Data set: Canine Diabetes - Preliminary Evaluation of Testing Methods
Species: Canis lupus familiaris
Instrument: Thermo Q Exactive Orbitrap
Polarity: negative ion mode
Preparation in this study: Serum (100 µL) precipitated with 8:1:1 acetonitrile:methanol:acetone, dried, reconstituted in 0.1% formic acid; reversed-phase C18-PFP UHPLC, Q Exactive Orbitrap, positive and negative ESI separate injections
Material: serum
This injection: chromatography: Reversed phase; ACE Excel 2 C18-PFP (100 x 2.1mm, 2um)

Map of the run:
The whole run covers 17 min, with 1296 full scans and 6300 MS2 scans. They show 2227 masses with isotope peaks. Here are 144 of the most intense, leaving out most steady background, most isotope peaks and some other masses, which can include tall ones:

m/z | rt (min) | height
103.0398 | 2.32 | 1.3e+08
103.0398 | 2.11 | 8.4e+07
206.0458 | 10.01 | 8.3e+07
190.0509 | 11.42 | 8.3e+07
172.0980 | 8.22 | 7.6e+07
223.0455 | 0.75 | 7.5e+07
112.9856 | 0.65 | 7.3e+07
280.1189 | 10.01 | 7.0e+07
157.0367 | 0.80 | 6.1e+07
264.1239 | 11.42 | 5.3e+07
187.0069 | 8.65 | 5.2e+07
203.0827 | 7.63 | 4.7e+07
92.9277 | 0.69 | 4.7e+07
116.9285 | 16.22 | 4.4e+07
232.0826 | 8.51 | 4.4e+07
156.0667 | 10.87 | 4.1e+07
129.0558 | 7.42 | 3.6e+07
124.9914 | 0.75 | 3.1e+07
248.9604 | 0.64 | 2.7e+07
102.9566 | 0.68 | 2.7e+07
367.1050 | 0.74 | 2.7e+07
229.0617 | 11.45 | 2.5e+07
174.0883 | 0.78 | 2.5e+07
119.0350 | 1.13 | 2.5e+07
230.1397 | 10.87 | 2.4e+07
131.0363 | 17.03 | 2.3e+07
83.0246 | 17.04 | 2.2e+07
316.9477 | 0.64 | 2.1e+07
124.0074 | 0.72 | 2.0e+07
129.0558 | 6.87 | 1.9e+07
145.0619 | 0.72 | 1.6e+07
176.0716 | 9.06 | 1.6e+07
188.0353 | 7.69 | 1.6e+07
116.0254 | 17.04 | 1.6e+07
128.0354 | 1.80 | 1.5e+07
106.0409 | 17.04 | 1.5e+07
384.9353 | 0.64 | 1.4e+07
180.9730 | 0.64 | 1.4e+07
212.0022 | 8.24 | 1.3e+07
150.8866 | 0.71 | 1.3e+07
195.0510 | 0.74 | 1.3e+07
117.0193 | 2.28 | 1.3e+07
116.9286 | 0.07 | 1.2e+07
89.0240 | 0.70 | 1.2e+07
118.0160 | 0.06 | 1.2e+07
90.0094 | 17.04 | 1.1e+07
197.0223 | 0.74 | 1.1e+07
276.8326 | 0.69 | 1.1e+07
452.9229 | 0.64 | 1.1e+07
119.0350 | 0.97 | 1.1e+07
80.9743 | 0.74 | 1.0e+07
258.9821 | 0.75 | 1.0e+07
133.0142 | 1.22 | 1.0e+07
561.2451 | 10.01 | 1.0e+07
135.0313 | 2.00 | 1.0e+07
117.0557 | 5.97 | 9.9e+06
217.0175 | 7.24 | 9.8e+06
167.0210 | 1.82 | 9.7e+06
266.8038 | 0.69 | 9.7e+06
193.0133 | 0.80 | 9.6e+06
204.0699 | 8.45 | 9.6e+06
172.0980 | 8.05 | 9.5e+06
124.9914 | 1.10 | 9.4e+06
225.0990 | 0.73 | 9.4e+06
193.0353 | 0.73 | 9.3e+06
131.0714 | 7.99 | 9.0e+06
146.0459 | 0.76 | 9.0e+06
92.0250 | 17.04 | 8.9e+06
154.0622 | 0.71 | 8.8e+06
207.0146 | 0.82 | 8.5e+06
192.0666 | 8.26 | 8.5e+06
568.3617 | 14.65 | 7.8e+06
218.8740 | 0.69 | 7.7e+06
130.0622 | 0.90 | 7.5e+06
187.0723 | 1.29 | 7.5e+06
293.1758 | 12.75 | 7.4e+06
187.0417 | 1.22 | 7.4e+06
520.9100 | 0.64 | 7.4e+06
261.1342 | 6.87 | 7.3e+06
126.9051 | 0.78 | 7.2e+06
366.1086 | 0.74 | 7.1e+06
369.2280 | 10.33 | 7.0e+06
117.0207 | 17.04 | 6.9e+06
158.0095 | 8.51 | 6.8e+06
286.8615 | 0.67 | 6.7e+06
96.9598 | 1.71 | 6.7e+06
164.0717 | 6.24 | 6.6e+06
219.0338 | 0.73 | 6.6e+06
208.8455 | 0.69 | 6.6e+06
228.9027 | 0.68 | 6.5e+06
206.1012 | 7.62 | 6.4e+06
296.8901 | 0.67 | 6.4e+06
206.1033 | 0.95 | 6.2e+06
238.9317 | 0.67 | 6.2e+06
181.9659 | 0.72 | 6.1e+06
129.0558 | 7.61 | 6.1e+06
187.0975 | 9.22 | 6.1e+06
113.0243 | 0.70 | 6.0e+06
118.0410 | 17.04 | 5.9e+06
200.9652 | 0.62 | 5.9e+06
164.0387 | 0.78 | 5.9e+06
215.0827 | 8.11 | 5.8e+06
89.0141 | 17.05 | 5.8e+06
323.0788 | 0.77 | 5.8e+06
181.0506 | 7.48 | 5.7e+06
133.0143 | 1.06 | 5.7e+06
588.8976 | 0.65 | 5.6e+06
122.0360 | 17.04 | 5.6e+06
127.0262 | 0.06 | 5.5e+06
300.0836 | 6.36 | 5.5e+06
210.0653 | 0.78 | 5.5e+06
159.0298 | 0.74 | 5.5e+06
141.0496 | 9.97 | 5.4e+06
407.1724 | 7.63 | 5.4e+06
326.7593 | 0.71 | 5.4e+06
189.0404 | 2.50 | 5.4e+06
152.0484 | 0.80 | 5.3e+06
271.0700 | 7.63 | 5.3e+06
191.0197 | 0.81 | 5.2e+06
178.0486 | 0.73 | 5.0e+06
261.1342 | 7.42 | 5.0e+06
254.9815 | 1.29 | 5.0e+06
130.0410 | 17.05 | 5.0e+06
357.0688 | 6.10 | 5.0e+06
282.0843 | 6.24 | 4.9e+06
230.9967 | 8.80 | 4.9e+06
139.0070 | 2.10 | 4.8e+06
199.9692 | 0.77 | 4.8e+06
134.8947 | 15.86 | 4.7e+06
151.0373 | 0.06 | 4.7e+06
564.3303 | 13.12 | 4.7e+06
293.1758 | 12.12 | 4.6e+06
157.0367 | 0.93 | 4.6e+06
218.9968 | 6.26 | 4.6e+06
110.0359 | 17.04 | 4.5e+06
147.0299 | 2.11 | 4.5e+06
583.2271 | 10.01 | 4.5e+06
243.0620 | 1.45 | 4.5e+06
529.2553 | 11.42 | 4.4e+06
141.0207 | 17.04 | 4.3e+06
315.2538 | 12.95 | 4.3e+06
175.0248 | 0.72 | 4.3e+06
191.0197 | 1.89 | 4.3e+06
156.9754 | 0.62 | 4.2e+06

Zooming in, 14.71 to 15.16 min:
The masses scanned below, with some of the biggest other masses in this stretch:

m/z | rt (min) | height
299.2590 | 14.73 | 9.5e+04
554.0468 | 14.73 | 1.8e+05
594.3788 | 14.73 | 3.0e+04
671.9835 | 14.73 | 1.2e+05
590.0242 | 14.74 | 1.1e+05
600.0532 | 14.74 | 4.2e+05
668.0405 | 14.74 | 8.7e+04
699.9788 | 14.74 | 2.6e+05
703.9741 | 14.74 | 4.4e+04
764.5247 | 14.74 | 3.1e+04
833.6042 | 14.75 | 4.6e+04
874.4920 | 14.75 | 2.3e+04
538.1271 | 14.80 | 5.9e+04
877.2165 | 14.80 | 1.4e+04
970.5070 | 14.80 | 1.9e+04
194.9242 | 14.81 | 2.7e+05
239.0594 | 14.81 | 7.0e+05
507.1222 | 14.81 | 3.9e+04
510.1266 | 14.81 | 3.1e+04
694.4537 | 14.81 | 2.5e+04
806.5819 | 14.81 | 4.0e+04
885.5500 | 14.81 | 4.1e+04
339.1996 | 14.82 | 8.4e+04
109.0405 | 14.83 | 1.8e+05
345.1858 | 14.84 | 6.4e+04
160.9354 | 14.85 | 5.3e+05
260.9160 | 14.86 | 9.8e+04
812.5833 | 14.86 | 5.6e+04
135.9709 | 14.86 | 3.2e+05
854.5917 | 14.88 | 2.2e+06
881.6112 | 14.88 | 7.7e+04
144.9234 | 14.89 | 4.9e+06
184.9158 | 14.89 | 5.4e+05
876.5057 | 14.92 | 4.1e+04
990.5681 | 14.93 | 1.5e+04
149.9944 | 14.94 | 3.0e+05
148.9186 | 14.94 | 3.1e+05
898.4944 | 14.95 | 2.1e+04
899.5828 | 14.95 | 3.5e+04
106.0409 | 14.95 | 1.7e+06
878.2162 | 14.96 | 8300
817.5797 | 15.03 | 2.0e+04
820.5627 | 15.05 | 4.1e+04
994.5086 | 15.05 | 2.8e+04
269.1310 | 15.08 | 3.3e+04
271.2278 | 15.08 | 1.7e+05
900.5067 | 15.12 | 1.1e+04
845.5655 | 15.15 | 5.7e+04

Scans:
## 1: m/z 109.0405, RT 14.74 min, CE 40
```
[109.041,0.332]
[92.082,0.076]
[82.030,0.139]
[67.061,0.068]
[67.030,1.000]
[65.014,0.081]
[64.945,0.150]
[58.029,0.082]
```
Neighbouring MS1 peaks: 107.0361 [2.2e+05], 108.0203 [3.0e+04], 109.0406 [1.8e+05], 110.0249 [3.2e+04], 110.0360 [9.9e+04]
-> C5H5N2O-; most likely C5H6N2O as [M-H]-. No structure assigned.
Possible structures for C5H6N2O [M-H]- (probability): N-[(Z)-2-cyanoethenyl]acetamide, CC(=O)NC=CC#N, p=43% | N-(1-cyanoethenyl)acetamide, C=C(C#N)NC(C)=O, p=8% | other, p=49%
Annotated peaks: 65.014 = C3HN2- (loss of C2H4O) | 67.030 = C3H3N2- (loss of C2H2O) | 82.030 = C4H4NO- (loss of HCN) | 109.041 = precursor

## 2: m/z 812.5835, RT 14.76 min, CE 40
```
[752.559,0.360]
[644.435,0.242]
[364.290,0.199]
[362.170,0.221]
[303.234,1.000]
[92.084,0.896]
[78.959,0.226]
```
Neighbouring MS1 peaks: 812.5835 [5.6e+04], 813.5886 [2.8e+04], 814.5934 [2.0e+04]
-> Tentative composition C45H83NO9P-. A better scan would help confirm this.
Annotated peaks: 78.959 = O3P- | 303.234 = C20H31O2- | 752.559 = C43H79NO7P- (loss of C2H4O2)

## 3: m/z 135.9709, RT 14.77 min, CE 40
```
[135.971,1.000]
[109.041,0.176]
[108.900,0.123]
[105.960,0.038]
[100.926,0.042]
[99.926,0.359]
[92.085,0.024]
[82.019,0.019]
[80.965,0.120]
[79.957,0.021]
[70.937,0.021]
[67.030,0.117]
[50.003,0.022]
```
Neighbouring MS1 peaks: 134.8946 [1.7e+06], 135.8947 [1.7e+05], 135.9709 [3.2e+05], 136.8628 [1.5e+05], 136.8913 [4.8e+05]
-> C2H2NO4S-; most likely C2H3NO4S as [M-H]-. No structure assigned.

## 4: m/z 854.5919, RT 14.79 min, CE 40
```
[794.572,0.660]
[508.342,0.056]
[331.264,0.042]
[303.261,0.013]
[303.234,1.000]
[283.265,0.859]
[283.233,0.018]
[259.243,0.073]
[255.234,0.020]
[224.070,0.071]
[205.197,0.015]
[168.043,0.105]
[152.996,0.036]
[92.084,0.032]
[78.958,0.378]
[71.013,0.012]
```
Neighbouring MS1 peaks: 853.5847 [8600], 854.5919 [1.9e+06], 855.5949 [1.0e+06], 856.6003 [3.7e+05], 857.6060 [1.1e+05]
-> Level 3: PC 18:0_20:4 | C46H84NO8P | [M+HCOO]-.
Annotated peaks: 78.958 = O3P- | 168.043 = C4H11NO4P- | 224.070 = C7H15NO5P- | 259.243 = C19H31- | 283.265 = C18H35O2- | 303.234 = C20H31O2- | 331.264 = C22H35O2- | 508.342 = C25H51NO7P- | 794.572 = C45H81NO8P- (loss of C2H4O2)

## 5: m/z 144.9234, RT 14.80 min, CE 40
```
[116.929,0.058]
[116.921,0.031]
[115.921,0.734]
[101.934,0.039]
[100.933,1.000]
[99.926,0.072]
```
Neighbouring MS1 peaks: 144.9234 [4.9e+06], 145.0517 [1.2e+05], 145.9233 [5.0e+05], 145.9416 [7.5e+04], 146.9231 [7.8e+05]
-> Likely inorganic or metal-containing ion.

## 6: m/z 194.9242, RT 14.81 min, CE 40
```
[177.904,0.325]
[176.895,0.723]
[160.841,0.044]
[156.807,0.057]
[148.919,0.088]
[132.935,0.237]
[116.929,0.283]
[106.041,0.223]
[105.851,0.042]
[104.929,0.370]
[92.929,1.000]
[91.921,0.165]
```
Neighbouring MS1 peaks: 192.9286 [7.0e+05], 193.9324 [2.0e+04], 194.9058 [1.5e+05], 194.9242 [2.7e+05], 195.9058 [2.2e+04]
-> Likely inorganic or metal-containing ion.

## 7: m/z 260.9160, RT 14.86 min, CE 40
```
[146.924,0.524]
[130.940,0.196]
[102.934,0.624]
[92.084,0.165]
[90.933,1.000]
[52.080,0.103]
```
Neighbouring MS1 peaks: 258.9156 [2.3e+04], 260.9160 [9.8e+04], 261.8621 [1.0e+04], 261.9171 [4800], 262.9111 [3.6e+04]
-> Likely inorganic or metal-containing ion.

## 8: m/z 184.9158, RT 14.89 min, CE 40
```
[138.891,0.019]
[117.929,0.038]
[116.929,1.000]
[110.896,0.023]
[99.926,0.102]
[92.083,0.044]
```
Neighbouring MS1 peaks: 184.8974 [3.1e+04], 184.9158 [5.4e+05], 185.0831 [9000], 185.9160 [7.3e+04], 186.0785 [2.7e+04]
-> Likely inorganic or metal-containing ion.

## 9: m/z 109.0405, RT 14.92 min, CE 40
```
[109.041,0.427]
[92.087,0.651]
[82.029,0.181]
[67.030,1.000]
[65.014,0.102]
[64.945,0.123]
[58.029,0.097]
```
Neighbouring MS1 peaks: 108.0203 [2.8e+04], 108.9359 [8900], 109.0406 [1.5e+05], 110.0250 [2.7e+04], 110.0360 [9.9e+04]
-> C5H5N2O-; most likely C5H6N2O as [M-H]-. No structure assigned.
Possible structures for C5H6N2O [M-H]- (probability): N-[(Z)-2-cyanoethenyl]acetamide, CC(=O)NC=CC#N, p=43% | N-(1-cyanoethenyl)acetamide, C=C(C#N)NC(C)=O, p=8% | other, p=49%
Annotated peaks: 65.014 = C3HN2- (loss of C2H4O) | 67.030 = C3H3N2- (loss of C2H2O) | 82.029 = C4H4NO- (loss of HCN) | 109.041 = precursor

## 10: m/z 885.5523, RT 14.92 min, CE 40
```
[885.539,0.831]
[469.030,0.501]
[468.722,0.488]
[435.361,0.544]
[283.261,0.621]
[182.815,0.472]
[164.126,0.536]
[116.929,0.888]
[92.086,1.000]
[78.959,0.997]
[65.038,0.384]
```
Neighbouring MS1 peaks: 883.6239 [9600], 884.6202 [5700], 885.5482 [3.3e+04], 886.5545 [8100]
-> Tentative composition C47H82O13P-. A better scan would help confirm this. Some main peaks are unassigned, so the spectrum may be mixed.

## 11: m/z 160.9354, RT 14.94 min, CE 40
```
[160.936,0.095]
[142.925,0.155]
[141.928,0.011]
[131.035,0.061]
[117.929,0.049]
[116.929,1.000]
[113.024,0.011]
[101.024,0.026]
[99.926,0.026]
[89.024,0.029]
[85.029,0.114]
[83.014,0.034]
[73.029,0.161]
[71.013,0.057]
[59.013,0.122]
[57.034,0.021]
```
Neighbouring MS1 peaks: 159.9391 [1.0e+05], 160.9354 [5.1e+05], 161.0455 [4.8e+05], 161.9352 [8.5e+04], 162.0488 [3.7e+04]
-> Likely inorganic or metal-containing ion.

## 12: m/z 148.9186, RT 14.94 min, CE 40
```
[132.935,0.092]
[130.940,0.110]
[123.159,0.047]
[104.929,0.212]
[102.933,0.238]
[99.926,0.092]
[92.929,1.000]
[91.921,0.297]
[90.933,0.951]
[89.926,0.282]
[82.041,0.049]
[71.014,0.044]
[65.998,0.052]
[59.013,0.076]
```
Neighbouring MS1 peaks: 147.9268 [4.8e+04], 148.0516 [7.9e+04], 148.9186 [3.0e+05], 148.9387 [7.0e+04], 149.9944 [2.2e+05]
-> Likely inorganic or metal-containing ion.

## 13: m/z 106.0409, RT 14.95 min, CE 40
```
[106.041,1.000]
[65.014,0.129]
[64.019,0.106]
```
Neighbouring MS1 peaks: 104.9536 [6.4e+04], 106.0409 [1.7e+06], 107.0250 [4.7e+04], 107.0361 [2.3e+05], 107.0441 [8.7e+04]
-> C5H4N3-; most likely C5H5N3 as [M-H]-. No structure assigned.
Possible structures for C5H5N3 [M-H]- (probability): 2-(1-aminoethylidene)propanedinitrile, CC(N)=C(C#N)C#N, p=6% | CC(CC#N)=NC#N (in silico), p=5% | other, p=89%
Annotated peaks: 64.019 = C4H2N- (loss of CH2N2) | 65.014 = C3HN2- (loss of C2H3N) | 106.041 = precursor

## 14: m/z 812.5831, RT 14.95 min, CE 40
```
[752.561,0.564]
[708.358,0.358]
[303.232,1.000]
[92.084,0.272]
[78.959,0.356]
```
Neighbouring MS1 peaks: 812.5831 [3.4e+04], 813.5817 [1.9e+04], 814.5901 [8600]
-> Ion formula C45H83NO9P-; adduct and structure open.

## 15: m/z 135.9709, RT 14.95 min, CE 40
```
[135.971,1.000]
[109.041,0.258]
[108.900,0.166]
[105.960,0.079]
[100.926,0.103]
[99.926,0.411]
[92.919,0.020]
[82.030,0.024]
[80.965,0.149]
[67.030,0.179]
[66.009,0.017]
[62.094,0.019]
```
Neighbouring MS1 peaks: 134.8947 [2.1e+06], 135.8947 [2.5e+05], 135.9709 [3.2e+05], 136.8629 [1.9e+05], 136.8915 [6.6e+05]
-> C2H2NO4S-; most likely C2H3NO4S as [M-H]-. No structure assigned. The spectrum may be mixed.

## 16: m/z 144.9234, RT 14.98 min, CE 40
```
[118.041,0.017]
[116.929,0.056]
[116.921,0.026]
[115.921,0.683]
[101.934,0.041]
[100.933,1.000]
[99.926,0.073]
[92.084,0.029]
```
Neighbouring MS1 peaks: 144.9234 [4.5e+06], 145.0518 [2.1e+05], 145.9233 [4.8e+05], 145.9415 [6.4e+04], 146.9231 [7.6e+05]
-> Likely inorganic or metal-containing ion.

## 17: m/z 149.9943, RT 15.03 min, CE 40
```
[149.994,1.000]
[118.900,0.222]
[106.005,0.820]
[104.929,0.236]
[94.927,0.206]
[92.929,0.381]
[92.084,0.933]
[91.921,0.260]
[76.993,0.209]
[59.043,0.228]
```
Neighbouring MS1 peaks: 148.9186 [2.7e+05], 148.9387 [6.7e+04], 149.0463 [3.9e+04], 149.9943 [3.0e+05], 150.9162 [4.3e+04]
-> Likely inorganic or metal-containing ion. A better scan would help confirm this.

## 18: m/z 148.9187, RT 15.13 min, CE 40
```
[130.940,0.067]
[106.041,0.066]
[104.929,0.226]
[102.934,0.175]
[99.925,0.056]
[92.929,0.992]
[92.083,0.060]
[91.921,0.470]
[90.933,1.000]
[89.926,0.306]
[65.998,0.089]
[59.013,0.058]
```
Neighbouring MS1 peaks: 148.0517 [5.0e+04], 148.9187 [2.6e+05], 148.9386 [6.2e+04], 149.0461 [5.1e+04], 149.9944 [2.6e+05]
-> Likely inorganic or metal-containing ion.

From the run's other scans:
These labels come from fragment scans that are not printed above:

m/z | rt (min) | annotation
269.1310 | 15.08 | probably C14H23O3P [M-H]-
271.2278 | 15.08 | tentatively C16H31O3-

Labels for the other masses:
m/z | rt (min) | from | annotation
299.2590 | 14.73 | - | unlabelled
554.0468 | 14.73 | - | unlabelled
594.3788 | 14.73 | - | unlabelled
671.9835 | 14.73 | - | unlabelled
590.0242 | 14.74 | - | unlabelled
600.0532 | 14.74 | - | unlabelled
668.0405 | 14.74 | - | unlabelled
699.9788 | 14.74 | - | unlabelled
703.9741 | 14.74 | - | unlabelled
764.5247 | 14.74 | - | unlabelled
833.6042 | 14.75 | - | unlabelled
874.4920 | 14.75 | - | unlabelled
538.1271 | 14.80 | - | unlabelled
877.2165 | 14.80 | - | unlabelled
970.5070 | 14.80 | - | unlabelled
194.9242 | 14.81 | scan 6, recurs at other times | probably an inorganic or metal-containing ion (perhaps background, or a peak's tail)
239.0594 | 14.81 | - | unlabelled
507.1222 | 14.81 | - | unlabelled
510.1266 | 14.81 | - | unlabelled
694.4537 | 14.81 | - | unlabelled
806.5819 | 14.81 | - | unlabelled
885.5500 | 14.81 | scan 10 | tentatively C47H82O13P- (the spectrum may be mixed)
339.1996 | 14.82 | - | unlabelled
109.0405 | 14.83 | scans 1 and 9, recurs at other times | probably C5H6N2O [M-H]- (perhaps background, or a peak's tail)
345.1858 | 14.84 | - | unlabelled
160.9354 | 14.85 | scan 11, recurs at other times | probably an inorganic or metal-containing ion (perhaps background, or a peak's tail)
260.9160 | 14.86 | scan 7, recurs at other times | probably an inorganic or metal-containing ion (perhaps background, or a peak's tail)
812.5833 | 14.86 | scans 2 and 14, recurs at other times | tentatively C45H83NO9P- (perhaps background, or a peak's tail)
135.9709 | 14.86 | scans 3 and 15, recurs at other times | probably C2H3NO4S [M-H]- (perhaps background, or a peak's tail)
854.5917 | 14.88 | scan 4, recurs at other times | PC 18:0_20:4, C46H84NO8P [M+HCOO]- (perhaps background, or a peak's tail)
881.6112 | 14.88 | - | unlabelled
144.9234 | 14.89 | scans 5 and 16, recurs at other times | probably an inorganic or metal-containing ion (perhaps background, or a peak's tail)
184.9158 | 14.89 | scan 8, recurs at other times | probably an inorganic or metal-containing ion (perhaps background, or a peak's tail)
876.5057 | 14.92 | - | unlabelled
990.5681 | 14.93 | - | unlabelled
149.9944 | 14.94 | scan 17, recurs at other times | probably an inorganic or metal-containing ion (perhaps background, or a peak's tail)
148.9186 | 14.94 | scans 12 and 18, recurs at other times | probably an inorganic or metal-containing ion (perhaps background, or a peak's tail)
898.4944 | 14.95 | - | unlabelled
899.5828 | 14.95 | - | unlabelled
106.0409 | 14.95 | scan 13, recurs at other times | probably C5H5N3 [M-H]- (perhaps background, or a peak's tail)
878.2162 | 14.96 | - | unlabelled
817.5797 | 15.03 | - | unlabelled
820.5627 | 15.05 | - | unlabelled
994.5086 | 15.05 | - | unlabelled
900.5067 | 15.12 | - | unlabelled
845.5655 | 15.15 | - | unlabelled